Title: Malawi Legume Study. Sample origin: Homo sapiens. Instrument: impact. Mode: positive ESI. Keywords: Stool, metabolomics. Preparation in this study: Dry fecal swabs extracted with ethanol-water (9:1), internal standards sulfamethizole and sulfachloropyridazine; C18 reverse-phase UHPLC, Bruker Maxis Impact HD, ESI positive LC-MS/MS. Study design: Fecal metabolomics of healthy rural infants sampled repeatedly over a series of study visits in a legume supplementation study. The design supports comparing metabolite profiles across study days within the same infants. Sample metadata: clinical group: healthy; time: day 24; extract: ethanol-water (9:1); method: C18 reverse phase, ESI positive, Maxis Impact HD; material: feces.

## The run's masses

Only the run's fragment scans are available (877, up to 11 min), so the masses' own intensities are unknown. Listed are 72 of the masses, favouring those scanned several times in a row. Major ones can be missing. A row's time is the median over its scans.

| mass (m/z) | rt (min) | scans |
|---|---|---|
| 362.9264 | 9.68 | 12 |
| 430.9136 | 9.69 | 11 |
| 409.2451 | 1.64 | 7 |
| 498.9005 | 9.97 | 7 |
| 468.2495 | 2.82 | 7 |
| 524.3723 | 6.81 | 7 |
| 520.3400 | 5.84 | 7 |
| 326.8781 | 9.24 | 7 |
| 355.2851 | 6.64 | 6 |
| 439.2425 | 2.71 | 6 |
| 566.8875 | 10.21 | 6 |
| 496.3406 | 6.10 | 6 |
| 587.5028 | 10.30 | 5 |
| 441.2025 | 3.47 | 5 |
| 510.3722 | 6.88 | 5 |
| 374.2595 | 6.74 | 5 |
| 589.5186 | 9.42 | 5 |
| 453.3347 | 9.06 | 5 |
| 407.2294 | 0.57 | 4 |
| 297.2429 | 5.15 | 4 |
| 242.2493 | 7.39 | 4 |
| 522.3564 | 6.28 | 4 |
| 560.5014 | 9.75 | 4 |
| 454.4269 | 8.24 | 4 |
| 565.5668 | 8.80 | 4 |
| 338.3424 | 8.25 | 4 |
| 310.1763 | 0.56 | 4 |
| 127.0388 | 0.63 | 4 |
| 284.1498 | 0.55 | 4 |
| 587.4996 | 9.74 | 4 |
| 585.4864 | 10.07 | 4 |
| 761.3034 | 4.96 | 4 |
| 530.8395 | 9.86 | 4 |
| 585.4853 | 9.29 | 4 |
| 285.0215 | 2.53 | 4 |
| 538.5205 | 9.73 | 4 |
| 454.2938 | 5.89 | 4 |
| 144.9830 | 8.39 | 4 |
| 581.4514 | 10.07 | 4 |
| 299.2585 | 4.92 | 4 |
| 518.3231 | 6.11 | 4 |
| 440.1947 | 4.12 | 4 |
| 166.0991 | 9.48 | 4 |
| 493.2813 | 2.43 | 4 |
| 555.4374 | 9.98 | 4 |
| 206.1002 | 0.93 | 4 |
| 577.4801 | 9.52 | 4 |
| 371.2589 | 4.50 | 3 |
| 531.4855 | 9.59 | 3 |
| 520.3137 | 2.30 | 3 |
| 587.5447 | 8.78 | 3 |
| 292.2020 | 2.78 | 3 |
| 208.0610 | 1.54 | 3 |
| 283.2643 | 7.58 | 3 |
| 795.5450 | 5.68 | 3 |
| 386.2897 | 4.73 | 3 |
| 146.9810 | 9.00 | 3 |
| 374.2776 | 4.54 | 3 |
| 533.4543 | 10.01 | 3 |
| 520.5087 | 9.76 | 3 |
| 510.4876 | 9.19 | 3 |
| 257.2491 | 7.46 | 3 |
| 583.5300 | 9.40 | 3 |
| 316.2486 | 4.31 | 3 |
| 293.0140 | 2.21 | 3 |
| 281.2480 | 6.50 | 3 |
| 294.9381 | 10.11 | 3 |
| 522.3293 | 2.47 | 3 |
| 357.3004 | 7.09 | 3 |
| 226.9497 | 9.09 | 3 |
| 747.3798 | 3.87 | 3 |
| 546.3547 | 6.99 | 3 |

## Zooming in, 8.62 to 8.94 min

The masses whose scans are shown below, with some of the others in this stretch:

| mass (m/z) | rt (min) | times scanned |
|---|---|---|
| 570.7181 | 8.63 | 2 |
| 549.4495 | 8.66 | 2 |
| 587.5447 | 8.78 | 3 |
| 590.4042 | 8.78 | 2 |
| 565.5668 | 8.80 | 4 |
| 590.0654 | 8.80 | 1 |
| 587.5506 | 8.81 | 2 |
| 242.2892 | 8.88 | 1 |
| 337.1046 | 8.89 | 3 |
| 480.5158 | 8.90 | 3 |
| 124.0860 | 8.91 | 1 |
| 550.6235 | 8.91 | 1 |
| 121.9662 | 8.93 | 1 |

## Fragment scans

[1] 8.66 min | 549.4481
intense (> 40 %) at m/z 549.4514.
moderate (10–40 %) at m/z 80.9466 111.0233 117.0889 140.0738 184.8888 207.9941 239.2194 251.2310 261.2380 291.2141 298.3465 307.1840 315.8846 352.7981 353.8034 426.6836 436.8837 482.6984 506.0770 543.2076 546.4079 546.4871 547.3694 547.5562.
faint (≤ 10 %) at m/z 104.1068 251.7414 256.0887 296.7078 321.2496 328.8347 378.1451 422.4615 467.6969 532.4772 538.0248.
Ion formula probably C32H62NaO5+. This ion alone may not settle the call. Much of the strong signal is not assigned to this ion.

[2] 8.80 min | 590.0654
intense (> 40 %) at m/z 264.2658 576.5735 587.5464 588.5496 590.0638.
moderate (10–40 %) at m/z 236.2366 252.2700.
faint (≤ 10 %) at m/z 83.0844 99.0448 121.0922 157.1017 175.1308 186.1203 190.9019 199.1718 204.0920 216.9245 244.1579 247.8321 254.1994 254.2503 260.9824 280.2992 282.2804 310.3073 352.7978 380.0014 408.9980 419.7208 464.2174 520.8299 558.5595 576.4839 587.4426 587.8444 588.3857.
Likely inorganic or metal-containing ion. A better scan would help confirm this. Confidence 0.78.

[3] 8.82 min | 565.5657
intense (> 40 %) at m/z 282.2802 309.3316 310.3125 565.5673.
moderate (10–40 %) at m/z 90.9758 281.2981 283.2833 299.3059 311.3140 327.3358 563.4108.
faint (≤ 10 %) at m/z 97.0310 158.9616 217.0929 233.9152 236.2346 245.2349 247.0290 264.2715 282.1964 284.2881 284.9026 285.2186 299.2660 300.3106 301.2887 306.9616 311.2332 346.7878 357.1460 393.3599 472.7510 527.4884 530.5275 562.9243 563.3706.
Tentatively N-[2-(hexadecanoylamino)ethyl]octadecanamide, CCCCCCCCCCCCCCCCCC(=O)NCCNC(=O)CCCCCCCCCCCCCCC or a related isomer (C36H72N2O2, [M+H]+). A better scan would help confirm this. Confidence 0.69.
Peaks:
565.5673: C36H73N2O2+ precursor
530.5275: C36H68NO+ (loss of H2O + NH3)
327.3358: C20H43N2O+
310.3125: C20H40NO+
301.2887: C22H37+
299.3059: C18H39N2O+
282.2802: C18H36NO+

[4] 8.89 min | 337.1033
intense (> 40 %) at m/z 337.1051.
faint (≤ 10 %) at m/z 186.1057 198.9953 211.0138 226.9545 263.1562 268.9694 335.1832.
Ion formula probably C18H18NaO5+. A better scan would help confirm this.

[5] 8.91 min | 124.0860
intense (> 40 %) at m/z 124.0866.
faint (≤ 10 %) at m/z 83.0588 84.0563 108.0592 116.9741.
Ion formula probably C6H10N3+. A better scan would help confirm this.

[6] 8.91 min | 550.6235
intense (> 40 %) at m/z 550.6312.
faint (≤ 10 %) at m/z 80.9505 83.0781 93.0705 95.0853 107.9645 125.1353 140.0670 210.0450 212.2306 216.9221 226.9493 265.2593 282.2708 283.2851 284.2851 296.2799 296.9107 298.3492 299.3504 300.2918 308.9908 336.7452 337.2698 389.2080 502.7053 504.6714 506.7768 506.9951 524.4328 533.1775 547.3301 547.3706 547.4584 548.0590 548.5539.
By mass alone: 95.0853 C7H11+, 93.0705 C7H9+.

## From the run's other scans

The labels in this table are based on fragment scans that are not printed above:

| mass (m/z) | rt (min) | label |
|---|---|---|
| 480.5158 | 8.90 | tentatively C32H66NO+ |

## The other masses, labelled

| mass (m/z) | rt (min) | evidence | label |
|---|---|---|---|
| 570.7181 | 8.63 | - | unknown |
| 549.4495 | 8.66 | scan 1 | tentatively C32H62NaO5+ (the spectrum may be mixed) |
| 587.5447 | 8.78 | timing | probably [M+Na]+ of the molecule that gives 565.5668 (tentatively N-[2-(hexadecanoylamino)ethyl]octadecanamide or an isomer), usually a lab contaminant |
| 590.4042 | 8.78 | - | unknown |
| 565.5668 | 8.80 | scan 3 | tentatively N-[2-(hexadecanoylamino)ethyl]octadecanamide or an isomer, C36H72N2O2 [M+H]+, usually a lab contaminant |
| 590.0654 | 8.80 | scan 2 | probably an inorganic or metal-containing ion |
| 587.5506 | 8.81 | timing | probably [M+Na]+ of the molecule that gives 565.5668 (tentatively N-[2-(hexadecanoylamino)ethyl]octadecanamide or an isomer), usually a lab contaminant |
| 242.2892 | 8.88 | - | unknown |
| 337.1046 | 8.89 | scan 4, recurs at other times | tentatively C18H18NaO5+ (perhaps background, or a peak's tail) |
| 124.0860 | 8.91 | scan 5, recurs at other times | tentatively C6H10N3+ (perhaps background, or a peak's tail) |
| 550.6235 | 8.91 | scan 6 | unknown |
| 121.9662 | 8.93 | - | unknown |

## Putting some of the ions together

- At 8.80 min, 3 masses probably come from one molecule, tentatively N-[2-(hexadecanoylamino)ethyl]octadecanamide or an isomer (C36H72N2O2), usually a lab contaminant: 565.5668 [M+H]+, 587.5447 [M+Na]+ and 587.5506 [M+Na]+.